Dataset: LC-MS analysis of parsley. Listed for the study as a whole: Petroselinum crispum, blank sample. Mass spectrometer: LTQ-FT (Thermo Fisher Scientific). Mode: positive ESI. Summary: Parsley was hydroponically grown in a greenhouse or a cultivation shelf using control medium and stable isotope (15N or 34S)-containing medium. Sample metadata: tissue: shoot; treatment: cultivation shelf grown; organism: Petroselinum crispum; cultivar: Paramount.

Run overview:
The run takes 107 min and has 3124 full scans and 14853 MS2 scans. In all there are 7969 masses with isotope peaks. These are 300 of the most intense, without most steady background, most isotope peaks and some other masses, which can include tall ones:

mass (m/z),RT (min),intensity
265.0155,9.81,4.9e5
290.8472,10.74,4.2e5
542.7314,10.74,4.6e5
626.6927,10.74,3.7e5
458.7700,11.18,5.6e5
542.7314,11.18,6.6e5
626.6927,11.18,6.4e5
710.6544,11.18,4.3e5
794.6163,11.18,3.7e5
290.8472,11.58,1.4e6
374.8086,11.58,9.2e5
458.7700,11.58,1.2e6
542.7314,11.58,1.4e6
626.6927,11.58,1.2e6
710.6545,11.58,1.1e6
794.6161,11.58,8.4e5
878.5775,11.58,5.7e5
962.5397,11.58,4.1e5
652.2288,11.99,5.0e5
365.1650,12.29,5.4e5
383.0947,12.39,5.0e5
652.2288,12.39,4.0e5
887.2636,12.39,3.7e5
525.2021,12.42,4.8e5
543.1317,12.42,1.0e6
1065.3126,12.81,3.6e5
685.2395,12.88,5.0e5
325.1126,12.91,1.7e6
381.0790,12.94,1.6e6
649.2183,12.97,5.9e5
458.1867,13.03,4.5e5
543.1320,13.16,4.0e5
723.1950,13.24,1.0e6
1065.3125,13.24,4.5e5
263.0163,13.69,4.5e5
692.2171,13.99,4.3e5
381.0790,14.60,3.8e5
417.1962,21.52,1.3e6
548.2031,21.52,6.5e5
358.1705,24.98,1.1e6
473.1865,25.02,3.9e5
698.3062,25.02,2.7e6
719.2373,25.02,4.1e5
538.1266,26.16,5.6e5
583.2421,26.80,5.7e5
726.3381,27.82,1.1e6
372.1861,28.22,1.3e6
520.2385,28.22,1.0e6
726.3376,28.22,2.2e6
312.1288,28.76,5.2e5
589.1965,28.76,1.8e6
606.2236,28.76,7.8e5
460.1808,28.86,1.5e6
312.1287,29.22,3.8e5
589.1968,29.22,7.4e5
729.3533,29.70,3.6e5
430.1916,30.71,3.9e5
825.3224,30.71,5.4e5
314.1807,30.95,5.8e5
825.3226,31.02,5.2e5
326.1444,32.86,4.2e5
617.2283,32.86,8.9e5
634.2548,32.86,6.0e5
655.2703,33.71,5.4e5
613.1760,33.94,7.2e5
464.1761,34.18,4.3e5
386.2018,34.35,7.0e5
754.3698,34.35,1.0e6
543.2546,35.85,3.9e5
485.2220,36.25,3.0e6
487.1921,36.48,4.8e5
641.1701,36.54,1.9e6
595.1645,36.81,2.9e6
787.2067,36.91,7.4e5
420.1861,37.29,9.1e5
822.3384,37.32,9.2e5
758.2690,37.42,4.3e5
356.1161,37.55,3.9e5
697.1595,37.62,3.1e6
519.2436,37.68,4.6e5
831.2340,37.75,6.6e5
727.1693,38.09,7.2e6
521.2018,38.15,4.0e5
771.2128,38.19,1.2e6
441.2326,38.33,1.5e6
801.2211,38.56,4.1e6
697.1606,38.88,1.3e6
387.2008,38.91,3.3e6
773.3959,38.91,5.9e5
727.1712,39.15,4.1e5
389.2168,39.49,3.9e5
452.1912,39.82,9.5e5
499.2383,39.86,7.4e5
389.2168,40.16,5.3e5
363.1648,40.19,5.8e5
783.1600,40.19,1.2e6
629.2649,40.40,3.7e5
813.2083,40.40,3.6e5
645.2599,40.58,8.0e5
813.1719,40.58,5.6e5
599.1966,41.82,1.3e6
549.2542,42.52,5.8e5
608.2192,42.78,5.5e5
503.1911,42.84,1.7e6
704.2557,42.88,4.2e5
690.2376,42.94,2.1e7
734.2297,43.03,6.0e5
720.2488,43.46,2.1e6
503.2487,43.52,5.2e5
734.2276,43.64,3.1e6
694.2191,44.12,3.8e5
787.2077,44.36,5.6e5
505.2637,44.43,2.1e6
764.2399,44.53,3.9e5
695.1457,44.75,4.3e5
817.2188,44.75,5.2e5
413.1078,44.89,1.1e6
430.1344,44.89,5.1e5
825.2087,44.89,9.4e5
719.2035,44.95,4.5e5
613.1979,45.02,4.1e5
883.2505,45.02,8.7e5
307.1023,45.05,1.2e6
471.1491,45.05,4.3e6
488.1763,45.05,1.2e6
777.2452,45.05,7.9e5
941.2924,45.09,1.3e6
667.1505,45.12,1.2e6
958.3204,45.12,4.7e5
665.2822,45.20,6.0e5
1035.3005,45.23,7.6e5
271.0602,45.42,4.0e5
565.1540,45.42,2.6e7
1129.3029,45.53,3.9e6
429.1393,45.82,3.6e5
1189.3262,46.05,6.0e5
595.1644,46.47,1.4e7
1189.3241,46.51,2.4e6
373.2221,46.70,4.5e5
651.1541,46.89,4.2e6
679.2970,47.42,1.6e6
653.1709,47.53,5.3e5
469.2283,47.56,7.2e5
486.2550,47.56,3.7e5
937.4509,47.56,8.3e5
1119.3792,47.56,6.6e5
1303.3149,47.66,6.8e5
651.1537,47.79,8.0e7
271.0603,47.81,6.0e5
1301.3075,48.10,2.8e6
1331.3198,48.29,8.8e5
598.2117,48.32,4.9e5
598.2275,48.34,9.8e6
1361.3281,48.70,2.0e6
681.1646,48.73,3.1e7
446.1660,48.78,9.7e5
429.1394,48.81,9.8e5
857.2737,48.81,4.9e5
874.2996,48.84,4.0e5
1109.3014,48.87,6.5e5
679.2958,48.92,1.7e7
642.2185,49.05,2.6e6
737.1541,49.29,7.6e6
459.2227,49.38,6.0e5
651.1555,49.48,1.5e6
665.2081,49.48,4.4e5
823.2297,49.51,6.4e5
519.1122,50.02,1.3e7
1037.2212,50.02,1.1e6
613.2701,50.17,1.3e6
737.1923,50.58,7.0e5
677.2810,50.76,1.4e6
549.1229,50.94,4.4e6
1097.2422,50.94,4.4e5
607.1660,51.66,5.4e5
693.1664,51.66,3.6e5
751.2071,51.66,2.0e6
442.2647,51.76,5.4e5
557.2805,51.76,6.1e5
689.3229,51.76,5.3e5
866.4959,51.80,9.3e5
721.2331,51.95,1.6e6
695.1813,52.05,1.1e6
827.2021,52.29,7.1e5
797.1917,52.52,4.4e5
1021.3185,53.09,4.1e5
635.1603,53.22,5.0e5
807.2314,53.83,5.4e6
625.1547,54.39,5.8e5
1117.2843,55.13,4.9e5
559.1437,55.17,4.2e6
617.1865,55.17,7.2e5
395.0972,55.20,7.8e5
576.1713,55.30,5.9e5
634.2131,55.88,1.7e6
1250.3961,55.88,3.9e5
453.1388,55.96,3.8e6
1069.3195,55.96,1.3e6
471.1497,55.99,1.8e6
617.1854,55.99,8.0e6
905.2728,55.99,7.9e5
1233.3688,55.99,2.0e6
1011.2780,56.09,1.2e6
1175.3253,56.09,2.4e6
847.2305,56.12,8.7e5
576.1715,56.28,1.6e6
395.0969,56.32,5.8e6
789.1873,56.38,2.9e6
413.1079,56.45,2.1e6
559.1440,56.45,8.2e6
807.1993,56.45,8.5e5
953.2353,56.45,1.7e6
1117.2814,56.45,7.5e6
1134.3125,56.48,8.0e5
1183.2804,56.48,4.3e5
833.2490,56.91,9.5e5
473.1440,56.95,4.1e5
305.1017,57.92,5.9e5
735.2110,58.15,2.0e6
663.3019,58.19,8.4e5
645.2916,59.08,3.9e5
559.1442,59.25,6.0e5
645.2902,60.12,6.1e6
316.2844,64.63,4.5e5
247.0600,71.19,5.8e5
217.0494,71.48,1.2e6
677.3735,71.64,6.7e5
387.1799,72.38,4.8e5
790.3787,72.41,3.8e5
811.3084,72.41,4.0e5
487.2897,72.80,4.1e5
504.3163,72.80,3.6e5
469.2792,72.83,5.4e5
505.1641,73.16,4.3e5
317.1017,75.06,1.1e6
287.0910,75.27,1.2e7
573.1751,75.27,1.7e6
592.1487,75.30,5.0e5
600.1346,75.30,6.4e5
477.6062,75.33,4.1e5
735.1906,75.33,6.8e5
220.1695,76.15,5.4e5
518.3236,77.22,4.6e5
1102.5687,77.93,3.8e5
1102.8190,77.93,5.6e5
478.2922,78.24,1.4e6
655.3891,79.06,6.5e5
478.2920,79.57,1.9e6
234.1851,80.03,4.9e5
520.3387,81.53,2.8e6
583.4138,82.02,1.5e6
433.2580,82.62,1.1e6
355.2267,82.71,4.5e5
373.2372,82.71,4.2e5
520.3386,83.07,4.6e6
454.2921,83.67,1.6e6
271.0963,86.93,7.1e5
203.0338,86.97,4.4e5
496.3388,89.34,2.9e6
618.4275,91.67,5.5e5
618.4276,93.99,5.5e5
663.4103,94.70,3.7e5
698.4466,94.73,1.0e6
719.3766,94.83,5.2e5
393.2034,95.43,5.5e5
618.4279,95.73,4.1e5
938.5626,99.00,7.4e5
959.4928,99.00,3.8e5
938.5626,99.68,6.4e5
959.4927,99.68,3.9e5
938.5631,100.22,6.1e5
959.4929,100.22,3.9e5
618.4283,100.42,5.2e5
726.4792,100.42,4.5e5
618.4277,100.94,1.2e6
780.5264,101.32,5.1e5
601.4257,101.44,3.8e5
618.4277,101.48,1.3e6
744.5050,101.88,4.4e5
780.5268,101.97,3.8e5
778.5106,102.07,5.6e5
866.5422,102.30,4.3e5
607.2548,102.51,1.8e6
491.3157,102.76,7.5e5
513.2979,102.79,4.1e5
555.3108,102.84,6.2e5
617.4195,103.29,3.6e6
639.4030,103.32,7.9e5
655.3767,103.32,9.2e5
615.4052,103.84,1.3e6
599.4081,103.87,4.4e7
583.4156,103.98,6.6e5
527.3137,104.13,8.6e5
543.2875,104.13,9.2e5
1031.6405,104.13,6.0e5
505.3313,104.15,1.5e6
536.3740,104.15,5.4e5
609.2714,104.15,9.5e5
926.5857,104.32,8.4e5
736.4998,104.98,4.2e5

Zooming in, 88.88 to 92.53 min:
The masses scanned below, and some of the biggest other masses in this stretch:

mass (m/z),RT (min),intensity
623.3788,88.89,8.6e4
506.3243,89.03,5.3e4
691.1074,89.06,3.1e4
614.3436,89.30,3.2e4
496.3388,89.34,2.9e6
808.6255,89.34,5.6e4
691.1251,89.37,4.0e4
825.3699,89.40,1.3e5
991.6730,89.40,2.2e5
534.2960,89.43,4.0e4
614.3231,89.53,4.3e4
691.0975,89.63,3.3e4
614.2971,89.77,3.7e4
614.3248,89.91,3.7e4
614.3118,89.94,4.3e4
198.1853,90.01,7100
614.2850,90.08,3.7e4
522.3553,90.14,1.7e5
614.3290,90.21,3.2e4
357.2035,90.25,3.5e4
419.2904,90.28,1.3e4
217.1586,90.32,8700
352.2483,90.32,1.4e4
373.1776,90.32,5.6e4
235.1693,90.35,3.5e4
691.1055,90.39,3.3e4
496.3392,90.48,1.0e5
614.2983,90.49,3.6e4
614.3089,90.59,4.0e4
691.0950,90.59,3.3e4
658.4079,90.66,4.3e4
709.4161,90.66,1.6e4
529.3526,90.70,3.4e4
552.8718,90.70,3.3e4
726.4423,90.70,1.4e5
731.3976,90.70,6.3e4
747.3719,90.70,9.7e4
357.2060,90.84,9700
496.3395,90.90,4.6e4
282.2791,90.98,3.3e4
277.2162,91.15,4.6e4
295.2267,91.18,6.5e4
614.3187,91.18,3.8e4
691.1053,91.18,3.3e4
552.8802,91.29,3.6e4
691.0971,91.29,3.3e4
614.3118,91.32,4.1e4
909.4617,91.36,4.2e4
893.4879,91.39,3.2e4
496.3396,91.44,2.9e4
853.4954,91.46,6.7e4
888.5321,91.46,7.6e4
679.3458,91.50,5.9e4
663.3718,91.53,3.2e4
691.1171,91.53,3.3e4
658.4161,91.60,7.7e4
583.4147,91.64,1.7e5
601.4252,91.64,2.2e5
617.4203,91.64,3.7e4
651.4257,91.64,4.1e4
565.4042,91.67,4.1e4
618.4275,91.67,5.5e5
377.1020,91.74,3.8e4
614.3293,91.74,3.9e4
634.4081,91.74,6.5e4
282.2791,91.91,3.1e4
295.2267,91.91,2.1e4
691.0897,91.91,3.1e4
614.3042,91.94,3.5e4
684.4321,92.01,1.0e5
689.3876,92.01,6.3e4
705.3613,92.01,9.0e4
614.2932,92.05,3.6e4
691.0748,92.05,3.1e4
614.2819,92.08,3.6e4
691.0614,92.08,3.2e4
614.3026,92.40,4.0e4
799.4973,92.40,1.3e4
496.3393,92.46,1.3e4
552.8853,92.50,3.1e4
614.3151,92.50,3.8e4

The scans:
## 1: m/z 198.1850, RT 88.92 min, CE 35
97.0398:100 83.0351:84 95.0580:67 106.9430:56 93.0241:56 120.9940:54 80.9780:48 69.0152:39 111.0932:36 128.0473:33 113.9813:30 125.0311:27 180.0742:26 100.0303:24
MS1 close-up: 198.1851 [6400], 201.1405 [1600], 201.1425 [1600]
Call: Ion formula probably C12H24NO+. Some main peaks are unassigned, so the spectrum may be mixed.

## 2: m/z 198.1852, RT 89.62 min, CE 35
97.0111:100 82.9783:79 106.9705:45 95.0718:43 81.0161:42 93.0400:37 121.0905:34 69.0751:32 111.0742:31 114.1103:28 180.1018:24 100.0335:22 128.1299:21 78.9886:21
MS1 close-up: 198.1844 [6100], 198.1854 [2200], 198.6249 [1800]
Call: Ion formula probably C12H24NO+. Some main peaks are unassigned, so the spectrum may be mixed.

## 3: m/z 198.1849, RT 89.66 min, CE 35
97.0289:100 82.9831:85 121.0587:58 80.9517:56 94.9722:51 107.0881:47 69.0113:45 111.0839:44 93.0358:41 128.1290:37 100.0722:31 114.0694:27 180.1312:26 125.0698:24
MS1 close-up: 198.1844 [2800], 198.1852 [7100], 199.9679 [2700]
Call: Ion formula probably C12H24NO+. Some main peaks are unassigned, so the spectrum may be mixed.

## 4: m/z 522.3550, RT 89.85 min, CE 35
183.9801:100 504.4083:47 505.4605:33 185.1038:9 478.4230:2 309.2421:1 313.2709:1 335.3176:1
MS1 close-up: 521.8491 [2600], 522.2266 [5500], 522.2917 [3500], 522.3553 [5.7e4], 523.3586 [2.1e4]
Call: Ion formula probably C26H53NO7P+. A better scan would help confirm this.

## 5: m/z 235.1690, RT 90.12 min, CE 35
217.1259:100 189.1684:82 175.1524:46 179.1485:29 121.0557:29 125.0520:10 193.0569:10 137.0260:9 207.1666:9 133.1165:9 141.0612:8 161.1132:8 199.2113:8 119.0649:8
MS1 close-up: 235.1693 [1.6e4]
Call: Ion formula probably C15H23O2+. Some main peaks are unassigned, so the spectrum may be mixed.

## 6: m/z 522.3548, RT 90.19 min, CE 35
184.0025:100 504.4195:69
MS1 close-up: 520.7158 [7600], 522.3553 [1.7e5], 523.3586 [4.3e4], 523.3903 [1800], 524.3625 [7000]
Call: Ion formula probably C26H53NO7P+. A better scan would help confirm this.

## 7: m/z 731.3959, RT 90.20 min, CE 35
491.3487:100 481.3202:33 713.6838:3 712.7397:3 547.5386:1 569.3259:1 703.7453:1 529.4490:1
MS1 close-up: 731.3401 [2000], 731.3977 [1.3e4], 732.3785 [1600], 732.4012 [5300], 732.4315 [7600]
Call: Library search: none. Ranked ion formulas (unconfirmed): C42H60NaO7S+, score 0.11.

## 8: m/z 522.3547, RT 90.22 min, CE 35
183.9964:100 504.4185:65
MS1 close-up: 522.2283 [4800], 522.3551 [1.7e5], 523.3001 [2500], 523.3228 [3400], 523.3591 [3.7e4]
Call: Ion formula probably C26H53NO7P+. A better scan would help confirm this.

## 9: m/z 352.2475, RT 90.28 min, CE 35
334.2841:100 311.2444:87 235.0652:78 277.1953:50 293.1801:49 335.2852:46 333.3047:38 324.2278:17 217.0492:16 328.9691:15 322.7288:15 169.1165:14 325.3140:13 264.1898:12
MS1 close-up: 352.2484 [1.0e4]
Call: Ion formula probably C20H34NO4+. Some main peaks are unassigned, so the spectrum may be mixed.

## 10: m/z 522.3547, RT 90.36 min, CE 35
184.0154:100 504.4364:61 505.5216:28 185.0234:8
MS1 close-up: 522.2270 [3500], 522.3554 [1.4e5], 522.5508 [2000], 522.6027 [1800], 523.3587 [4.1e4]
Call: Ion formula probably C26H53NO7P+. A better scan would help confirm this.
Peak formulas, by exact mass:
- m/z 184.0154 C7H7NO3P+

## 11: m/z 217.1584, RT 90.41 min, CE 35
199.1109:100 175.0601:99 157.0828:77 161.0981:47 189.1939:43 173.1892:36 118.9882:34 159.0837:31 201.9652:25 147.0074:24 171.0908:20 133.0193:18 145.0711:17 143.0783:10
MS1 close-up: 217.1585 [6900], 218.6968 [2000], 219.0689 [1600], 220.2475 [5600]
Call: Ion formula probably C15H21O+. Another ion of the same compound would help confirm this. Some main peaks are unassigned, so the spectrum may be mixed.

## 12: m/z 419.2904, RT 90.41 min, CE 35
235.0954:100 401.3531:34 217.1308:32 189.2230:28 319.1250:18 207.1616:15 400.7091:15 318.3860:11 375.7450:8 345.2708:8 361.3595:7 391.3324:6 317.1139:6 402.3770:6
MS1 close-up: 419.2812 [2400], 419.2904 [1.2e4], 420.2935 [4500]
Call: Ion formula probably C24H39N2O4+.

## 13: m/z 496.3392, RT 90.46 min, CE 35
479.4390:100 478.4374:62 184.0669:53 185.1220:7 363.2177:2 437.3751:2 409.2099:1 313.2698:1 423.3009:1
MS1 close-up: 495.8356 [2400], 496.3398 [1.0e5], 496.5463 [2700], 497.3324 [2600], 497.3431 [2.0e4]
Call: Ion formula probably C24H51NO7P+. Some main peaks are unassigned, so the spectrum may be mixed.

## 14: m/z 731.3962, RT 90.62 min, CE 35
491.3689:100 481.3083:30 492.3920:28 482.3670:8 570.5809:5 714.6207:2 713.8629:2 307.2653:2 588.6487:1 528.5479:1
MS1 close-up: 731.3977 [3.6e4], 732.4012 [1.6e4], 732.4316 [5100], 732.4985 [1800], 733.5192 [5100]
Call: Ion formula probably C38H60NaO12+. A better scan would help confirm this.
Peak formulas, by exact mass:
- m/z 492.3920 C32H53NaO2+•

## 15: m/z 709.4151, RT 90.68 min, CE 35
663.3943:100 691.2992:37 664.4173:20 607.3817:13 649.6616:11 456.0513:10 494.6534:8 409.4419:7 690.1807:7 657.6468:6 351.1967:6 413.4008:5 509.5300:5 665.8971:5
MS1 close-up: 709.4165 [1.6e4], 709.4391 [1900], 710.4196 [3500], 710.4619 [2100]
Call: Elutes with scan 14, and together they fit one molecule, C38H60O12, as [M+Na]+ there and [M+H]+ here. The ion is then C38H61O12+.

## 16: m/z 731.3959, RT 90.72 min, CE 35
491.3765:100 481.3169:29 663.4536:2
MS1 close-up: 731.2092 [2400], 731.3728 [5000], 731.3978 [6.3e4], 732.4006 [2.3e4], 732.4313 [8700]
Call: Ion formula probably C38H60NaO12+. A better scan would help confirm this.

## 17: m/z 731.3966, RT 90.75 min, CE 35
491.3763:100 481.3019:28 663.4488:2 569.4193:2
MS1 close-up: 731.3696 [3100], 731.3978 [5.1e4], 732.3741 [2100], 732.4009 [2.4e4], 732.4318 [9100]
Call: Ion formula probably C38H60NaO12+. A better scan would help confirm this.

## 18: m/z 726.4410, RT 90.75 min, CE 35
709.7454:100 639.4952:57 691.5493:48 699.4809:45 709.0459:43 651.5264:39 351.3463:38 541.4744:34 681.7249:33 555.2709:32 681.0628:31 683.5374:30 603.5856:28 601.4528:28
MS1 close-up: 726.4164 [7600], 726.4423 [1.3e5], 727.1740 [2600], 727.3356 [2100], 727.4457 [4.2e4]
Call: Appears at about the same time as scan 14, and together they fit one molecule, C38H60O12, as [M+Na]+ there and [M+NH4]+ here. That would make the ion C38H64NO12+.

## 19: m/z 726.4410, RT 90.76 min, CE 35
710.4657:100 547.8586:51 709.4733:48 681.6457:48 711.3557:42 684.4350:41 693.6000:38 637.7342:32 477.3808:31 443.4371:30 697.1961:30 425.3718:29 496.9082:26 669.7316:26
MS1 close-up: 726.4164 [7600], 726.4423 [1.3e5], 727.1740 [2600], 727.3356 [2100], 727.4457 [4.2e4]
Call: Elutes with scan 14, and together they fit one molecule, C38H60O12, as [M+Na]+ there and [M+NH4]+ here. So this ion is probably C38H64NO12+.

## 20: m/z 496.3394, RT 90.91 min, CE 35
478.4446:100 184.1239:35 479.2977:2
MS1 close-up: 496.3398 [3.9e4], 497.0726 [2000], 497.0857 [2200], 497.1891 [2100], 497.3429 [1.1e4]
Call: Ion formula probably C24H51NO7P+. A better scan would help confirm this. Some main peaks are unassigned, so the spectrum may be mixed.

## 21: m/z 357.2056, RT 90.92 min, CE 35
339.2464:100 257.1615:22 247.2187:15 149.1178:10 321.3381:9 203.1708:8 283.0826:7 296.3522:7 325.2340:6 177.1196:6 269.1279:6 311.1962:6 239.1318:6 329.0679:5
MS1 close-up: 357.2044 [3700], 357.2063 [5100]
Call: Ion formula probably C22H29O4+. Some main peaks are unassigned, so the spectrum may be mixed.

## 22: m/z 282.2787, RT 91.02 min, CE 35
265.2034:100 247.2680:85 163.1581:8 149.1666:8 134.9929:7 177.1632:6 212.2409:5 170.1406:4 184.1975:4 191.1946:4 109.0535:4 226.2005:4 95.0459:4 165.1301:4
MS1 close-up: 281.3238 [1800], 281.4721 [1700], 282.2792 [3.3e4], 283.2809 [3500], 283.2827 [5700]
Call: Ion formula probably C18H36NO+. Some main peaks are unassigned, so the spectrum may be mixed.

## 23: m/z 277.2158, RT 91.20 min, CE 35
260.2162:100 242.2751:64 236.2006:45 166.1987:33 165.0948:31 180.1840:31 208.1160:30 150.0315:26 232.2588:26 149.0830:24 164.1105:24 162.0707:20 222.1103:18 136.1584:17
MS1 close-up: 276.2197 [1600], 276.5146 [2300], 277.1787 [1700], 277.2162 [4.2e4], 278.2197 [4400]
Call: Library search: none. No formula scored well.

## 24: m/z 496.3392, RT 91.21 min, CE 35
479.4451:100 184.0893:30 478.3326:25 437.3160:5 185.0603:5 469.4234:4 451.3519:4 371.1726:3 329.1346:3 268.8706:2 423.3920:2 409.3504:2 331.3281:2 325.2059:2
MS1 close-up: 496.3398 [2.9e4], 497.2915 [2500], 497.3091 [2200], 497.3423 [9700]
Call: Ion formula probably C24H51NO7P+. A better scan would help confirm this. Some main peaks are unassigned, so the spectrum may be mixed.

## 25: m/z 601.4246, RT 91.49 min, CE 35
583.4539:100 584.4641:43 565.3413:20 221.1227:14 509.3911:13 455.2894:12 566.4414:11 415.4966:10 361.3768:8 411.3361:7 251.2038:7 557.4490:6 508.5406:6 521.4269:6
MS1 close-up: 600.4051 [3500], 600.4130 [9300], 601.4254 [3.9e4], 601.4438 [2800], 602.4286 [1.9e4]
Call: Ion formula probably C40H57O4+. Some main peaks are unassigned, so the spectrum may be mixed.

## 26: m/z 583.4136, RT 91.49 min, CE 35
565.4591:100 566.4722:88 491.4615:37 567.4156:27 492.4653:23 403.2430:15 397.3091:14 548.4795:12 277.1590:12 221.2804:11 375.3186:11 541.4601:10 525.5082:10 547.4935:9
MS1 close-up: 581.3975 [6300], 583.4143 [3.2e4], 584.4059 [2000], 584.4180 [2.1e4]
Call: Ion formula probably C40H55O3+. Another ion of the same compound would help confirm this. Some main peaks are unassigned, so the spectrum may be mixed.

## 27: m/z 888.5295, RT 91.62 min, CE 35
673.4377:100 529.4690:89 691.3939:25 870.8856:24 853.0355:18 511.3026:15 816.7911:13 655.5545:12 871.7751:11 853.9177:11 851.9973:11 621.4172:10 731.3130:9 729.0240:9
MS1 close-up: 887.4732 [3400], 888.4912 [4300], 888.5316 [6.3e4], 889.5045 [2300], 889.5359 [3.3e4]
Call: Ion formula probably C45H78NO16+.
Peak formulas, by exact mass:
- m/z 673.4377 C32H65O14+

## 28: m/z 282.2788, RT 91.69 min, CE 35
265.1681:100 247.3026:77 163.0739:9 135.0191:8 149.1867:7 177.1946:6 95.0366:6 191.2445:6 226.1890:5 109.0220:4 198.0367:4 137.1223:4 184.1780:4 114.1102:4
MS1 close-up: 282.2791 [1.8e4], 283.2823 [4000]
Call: Ion formula probably C18H36NO+. Some main peaks are unassigned, so the spectrum may be mixed.

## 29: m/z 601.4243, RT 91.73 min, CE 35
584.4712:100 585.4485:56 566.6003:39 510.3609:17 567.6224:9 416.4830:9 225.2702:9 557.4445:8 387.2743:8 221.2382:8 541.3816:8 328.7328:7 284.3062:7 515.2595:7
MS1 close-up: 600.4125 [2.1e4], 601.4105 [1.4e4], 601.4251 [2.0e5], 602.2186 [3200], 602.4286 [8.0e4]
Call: Ion formula probably C40H57O4+. A better scan would help confirm this. Some main peaks are unassigned, so the spectrum may be mixed.

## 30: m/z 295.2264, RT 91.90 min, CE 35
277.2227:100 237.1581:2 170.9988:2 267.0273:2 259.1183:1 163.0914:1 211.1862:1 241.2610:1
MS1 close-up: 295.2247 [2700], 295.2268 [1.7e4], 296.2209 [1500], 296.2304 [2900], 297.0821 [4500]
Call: Ion formula probably C18H31O3+. Some main peaks are unassigned, so the spectrum may be mixed.

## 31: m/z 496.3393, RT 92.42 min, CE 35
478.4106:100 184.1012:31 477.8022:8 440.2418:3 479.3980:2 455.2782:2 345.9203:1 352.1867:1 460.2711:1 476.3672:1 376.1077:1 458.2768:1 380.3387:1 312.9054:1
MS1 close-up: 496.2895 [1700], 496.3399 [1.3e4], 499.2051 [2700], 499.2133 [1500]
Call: Ion formula probably C24H51NO7P+. Some main peaks are unassigned, so the spectrum may be mixed.

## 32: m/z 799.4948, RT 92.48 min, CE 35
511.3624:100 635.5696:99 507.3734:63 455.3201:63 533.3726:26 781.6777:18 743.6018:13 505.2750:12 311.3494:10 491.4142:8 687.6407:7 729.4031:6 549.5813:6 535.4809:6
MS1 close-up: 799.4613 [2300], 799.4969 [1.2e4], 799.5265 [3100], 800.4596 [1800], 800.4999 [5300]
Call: Tentatively Oligomycin D, CCC1C=CC=CCC(C)C(O)C(C)(O)C(=O)C(C)C(O)C(C)C(=O)C(C)C(O)C(C)C=CC(=O)OC2CC3(CCC(C)C(CC(C)O)O3)OC(CC1)C2C (C44H72O11, [M+Na]+).

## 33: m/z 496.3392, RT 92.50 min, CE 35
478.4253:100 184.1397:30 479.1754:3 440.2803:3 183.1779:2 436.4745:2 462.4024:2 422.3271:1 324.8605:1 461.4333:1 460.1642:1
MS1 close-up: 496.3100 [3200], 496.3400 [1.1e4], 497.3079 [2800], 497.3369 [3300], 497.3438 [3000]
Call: Ion formula probably C24H51NO7P+. Some main peaks are unassigned, so the spectrum may be mixed.

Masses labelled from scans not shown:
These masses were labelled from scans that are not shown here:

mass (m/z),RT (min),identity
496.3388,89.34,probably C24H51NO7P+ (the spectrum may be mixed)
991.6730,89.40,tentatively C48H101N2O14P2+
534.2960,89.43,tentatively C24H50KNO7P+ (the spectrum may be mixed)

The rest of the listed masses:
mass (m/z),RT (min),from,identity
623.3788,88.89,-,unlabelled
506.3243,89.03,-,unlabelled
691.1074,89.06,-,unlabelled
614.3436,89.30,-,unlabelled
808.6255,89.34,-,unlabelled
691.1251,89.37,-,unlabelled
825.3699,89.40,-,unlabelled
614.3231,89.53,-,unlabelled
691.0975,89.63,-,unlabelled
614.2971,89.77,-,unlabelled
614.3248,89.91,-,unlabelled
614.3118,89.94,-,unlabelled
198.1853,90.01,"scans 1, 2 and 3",tentatively C12H24NO+ (the spectrum may be mixed)
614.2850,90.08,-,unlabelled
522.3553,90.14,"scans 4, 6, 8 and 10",tentatively C26H53NO7P+
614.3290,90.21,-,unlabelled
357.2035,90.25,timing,probably [M+Na]+ of the molecule that gives 352.2483 (tentatively C20H30O4)
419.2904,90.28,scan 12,tentatively C24H39N2O4+
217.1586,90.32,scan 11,tentatively C15H21O+ (the spectrum may be mixed)
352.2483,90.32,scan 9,"tentatively C20H34NO4+ (the spectrum may be mixed), which with 357.2035 and 373.1776 fits [M+NH4]+ of C20H30O4"
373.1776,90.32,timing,probably [M+K]+ of the molecule that gives 352.2483 (tentatively C20H30O4)
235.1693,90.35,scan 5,tentatively C15H23O2+ (the spectrum may be mixed)
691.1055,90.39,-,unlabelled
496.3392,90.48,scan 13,tentatively C24H51NO7P+ (the spectrum may be mixed)
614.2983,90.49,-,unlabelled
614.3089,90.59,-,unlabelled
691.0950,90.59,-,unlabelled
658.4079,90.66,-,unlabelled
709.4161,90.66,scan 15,tentatively C38H61O12+ (the spectrum may be mixed)
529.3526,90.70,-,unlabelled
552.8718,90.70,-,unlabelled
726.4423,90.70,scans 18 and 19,"tentatively C38H64NO12+ (the spectrum may be mixed), which with 731.3976 and 747.3719 fits [M+NH4]+ of C38H60O12"
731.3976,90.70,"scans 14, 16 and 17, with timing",probably [M+Na]+ of the molecule that gives 726.4423 (tentatively C38H60O12)
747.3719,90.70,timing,probably [M+K]+ of the molecule that gives 726.4423 (tentatively C38H60O12)
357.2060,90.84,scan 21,tentatively C22H29O4+ (the spectrum may be mixed)
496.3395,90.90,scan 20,tentatively C24H51NO7P+ (the spectrum may be mixed)
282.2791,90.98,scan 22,tentatively C18H36NO+ (the spectrum may be mixed)
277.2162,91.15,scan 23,unlabelled
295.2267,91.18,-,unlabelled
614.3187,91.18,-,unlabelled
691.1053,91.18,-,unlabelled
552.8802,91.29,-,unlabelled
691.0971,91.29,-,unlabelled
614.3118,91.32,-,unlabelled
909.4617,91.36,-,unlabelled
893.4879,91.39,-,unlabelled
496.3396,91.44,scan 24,tentatively C24H51NO7P+ (the spectrum may be mixed)
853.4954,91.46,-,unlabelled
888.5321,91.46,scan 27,tentatively C45H78NO16+
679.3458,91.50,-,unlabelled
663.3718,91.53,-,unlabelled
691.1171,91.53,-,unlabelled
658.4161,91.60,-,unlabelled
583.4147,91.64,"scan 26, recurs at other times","tentatively C40H55O3+ (the spectrum may be mixed) (perhaps background, or a peak's tail)"
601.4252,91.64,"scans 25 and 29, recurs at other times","tentatively C40H57O4+ (the spectrum may be mixed) (perhaps background, or a peak's tail)"
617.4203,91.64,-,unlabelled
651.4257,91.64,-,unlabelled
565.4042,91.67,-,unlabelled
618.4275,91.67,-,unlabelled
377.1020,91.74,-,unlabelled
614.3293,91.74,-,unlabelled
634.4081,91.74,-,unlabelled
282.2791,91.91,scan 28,tentatively C18H36NO+ (the spectrum may be mixed)
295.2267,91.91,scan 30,tentatively C18H31O3+ (the spectrum may be mixed)
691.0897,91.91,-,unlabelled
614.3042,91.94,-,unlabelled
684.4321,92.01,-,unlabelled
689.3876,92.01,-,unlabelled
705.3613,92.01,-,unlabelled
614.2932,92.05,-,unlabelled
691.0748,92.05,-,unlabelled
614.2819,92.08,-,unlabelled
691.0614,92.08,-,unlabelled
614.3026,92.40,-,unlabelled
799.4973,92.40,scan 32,"tentatively Oligomycin D, C44H72O11 [M+Na]+"
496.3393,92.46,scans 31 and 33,tentatively C24H51NO7P+ (the spectrum may be mixed)
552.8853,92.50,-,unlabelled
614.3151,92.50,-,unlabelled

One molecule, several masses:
- At 90.32 min, 3 masses probably come from one molecule, C20H30O4: 352.2483 [M+NH4]+, 357.2035 [M+Na]+ and 373.1776 [M+K]+.
- At 90.70 min, 3 masses probably come from one molecule, C38H60O12: 726.4423 [M+NH4]+, 731.3976 [M+Na]+ and 747.3719 [M+K]+.